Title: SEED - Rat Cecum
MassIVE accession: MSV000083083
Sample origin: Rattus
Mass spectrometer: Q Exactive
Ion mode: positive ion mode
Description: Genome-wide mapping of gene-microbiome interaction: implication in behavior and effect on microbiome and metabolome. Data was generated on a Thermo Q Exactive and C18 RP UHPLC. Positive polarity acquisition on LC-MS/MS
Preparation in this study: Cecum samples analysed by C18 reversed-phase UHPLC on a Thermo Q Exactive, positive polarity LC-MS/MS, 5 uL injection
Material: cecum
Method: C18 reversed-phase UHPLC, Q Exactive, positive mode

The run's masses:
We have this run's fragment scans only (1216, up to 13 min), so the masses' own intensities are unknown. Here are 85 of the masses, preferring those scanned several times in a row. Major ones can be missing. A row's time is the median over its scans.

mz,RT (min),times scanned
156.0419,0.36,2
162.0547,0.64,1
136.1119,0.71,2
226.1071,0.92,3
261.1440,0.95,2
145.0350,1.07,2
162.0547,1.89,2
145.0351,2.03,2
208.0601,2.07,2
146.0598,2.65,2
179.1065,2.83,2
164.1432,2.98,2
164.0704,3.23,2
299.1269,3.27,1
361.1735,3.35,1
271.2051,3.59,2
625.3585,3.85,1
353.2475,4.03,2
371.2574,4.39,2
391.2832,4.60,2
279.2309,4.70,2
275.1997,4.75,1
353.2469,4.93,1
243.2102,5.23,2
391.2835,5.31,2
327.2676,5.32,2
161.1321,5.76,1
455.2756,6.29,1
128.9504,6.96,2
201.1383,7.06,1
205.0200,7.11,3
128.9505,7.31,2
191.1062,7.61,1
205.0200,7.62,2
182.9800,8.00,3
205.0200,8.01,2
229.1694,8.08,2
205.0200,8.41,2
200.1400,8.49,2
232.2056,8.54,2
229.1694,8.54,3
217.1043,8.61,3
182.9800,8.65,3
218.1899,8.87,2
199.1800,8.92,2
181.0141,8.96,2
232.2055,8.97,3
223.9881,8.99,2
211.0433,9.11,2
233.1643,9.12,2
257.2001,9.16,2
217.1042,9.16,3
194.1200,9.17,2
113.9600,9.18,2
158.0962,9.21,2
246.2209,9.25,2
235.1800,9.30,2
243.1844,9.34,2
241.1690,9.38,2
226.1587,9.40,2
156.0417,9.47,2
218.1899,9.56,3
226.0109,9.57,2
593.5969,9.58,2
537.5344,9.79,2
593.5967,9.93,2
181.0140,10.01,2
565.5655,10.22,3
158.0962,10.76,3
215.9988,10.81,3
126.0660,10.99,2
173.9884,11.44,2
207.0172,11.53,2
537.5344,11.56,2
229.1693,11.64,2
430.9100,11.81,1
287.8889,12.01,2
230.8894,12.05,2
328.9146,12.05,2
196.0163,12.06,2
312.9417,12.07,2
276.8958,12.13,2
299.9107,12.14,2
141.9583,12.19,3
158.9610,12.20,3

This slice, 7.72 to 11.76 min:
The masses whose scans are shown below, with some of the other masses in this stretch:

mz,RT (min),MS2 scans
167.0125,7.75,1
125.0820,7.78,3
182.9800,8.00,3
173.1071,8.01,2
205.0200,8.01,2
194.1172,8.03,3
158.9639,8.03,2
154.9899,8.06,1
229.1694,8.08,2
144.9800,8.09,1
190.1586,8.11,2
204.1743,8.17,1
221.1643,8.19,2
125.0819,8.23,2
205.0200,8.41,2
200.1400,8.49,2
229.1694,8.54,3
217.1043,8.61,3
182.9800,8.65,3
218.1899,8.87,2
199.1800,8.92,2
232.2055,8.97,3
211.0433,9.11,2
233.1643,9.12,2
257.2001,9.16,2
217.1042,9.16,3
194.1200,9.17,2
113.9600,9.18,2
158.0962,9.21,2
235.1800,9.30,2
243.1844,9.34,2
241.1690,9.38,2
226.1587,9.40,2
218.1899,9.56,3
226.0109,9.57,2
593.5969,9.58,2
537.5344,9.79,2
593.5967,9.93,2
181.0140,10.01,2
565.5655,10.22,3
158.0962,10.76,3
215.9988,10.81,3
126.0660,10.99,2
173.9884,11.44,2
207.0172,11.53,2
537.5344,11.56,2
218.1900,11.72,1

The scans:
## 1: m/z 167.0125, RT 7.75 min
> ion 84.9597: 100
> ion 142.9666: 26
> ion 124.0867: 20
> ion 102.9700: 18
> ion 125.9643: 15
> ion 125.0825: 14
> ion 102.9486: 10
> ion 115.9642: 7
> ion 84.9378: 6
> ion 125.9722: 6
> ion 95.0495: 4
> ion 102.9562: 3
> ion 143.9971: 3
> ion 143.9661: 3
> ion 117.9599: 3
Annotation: Likely inorganic or metal-containing ion.

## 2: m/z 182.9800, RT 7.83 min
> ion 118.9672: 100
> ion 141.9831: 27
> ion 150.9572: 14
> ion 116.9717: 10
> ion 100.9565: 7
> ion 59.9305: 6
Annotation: Likely inorganic or metal-containing ion.

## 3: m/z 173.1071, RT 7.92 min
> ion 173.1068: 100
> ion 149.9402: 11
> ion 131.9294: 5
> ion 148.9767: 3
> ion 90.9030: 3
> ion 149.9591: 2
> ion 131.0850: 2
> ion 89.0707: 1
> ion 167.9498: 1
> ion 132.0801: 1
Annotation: Likely inorganic or metal-containing ion.

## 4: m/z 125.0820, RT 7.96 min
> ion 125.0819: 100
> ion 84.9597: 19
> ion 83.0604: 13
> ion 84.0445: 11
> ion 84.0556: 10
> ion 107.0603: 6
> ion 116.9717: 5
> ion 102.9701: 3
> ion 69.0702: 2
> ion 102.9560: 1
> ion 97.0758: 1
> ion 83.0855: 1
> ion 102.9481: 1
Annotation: Fragments with one fitting formula: 97.0758 C5H9N2+, 84.0556 C3H6N3+, 84.0445 C4H6NO+, 83.0855 C6H11+, 83.0604 C4H7N2+, 69.0702 C5H9+. No formula scored well. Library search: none.

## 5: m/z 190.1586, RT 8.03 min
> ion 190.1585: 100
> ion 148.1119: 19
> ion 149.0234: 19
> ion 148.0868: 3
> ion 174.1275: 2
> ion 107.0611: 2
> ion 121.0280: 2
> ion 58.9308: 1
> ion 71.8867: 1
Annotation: The ion is C13H20N+.

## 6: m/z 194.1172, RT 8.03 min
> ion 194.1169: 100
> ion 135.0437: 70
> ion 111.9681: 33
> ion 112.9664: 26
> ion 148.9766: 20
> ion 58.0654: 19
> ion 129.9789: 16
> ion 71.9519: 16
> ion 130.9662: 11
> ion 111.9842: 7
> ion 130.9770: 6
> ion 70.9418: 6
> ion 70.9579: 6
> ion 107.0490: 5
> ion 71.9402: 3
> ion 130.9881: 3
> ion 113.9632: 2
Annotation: C11H16NO2+; most likely C11H16NO2 as [M]+. No structure assigned.

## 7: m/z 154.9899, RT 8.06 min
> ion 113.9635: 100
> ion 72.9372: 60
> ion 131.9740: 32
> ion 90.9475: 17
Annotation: Likely inorganic or metal-containing ion.

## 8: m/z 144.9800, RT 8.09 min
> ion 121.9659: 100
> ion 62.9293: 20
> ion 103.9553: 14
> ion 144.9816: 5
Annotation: Likely inorganic or metal-containing ion. This scan alone may not settle the call.

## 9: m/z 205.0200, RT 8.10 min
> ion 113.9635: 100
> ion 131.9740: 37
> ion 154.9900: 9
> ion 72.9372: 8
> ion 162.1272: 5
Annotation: Likely inorganic or metal-containing ion.

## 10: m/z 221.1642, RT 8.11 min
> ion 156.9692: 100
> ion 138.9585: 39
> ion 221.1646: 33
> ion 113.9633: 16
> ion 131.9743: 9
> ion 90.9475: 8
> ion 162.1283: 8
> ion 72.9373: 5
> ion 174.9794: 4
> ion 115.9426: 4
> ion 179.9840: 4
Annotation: Likely inorganic or metal-containing ion.

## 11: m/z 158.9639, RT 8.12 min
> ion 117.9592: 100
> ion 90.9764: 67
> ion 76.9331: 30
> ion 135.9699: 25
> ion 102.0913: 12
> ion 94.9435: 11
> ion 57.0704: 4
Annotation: Likely salt cluster ion.

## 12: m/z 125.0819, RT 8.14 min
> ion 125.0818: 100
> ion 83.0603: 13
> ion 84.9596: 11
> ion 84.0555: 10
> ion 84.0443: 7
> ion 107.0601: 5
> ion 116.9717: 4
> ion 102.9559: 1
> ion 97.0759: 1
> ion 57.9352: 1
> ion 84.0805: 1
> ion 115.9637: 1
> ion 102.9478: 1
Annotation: Tentative composition C5H9N4+.

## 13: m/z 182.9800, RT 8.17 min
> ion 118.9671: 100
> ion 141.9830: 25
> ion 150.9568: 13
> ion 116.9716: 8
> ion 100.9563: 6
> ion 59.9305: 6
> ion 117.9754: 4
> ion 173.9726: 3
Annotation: Likely inorganic or metal-containing ion.

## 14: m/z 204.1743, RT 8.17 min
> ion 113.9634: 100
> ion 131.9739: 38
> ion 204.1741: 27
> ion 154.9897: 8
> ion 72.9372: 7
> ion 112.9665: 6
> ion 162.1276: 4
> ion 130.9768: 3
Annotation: Tentative composition C14H22N+. This ion alone may not settle the call. Much of the strong signal is not assigned to this ion.

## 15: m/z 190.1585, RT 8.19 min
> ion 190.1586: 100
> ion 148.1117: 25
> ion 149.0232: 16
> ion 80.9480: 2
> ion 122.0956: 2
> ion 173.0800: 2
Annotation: C13H20N+; most likely C13H19N as [M+H]+. No structure assigned.
Peak assignments:
- 190.1586: C13H20N+ precursor
- 148.1117: C10H14N+ (C3H6 lost)
- 122.0956: C8H12N+ (C5H8 lost)
Ranked candidates for C13H19N [M+H]+:
- C=CCC1CC=C2CCC(=C)CC2N1, p=0.12
- 4-ethenyl-2,6-bis(prop-2-enyl)-1,2,3,6-tetrahydropyridine, C=CCC1C=C(C=C)CC(CC=C)N1, p=0.03
- none of these, p=0.85

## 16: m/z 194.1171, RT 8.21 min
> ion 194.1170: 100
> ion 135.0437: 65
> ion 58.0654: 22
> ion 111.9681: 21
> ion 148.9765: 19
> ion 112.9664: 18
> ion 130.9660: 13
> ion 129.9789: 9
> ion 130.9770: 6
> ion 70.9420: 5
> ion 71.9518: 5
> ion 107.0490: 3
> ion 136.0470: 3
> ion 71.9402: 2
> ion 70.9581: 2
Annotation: C11H16NO2+; most likely C11H16NO2 as [M]+. No structure assigned.
Peak assignments:
- 194.1170: C11H16NO2+ precursor
- 135.0437: C8H7O2+ (C3H9N lost)
- 107.0490: C7H7O+ (C4H9NO lost)
- 58.0654: C3H8N+ (C8H8O2 lost)
Ranked candidates for C11H16NO2 [M]+:
- (4-carboxyphenyl)methyl-trimethylazanium, C[N+](C)(C)Cc1ccc(C(=O)O)cc1, p=0.53
- none of these, p=0.47

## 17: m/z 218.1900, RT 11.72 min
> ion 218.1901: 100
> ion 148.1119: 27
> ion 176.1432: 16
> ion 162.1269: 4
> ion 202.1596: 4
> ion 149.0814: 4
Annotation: C15H24N+; most likely C15H23N as [M+H]+. No structure assigned.
Peak assignments:
- 218.1901: C15H24N+ precursor
- 202.1596: C14H20N+ (CH4 lost)
- 176.1432: C12H18N+ (C3H6 lost)
- 162.1269: C11H16N+ (C4H8 lost)
- 148.1119: C10H14N+ (C5H10 lost)
Ranked candidates for C15H23N [M+H]+:
- C=C(C)C1CCC(C)C2=C(C1)C(C)CC2=N (in silico), p=0.05
- 3,5,5,8,8-pentamethyl-6,7-dihydronaphthalen-2-amine, Cc1cc2c(cc1N)C(C)(C)CCC2(C)C, p=0.05
- none of these, p=0.90

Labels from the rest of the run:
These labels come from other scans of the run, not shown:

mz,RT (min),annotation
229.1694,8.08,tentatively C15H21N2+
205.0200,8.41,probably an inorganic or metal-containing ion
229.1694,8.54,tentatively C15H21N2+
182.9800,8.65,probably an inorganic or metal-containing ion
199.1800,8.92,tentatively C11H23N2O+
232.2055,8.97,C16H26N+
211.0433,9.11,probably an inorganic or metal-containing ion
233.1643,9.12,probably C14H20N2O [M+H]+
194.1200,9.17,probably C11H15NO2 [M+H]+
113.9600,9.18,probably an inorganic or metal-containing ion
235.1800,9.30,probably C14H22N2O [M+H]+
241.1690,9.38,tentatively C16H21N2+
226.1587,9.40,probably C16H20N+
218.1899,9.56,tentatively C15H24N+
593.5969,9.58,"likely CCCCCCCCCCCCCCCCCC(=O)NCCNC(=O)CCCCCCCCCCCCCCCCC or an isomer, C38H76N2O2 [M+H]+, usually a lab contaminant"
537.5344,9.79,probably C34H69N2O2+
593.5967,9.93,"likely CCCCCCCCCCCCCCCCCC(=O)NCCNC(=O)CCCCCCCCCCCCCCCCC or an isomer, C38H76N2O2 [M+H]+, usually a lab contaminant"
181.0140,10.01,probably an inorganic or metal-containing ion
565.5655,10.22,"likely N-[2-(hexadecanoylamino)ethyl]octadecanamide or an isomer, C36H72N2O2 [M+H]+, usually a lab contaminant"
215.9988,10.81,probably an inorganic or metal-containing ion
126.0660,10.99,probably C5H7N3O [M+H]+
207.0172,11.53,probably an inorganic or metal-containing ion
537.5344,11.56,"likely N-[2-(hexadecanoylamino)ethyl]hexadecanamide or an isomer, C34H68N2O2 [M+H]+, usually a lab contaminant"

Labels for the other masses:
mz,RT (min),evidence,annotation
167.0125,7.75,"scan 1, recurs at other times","probably an inorganic or metal-containing ion (perhaps background, or a peak's tail)"
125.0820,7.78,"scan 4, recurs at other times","not assigned (perhaps background, or a peak's tail)"
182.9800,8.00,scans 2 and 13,probably an inorganic or metal-containing ion
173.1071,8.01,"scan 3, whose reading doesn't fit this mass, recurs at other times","not assigned (perhaps background, or a peak's tail)"
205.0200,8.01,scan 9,probably an inorganic or metal-containing ion
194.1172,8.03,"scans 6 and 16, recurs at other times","probably C11H16NO2 [M]+ (perhaps background, or a peak's tail)"
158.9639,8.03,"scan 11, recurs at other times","probably a salt cluster ion (perhaps background, or a peak's tail)"
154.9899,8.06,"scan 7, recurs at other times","probably an inorganic or metal-containing ion (perhaps background, or a peak's tail)"
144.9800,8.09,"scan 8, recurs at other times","probably an inorganic or metal-containing ion (perhaps background, or a peak's tail)"
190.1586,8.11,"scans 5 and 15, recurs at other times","probably C13H19N [M+H]+ (perhaps background, or a peak's tail)"
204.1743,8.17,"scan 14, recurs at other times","tentatively C14H22N+ (the spectrum may be mixed) (perhaps background, or a peak's tail)"
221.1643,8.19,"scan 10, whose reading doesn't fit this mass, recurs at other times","not assigned (perhaps background, or a peak's tail)"
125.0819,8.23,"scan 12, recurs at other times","tentatively C5H9N4+ (perhaps background, or a peak's tail)"
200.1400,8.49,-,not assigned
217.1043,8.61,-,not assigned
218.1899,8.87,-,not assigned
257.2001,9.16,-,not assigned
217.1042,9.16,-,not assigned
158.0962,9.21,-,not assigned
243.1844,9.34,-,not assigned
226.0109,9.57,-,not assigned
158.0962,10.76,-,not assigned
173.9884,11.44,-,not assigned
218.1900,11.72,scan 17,probably C15H23N [M+H]+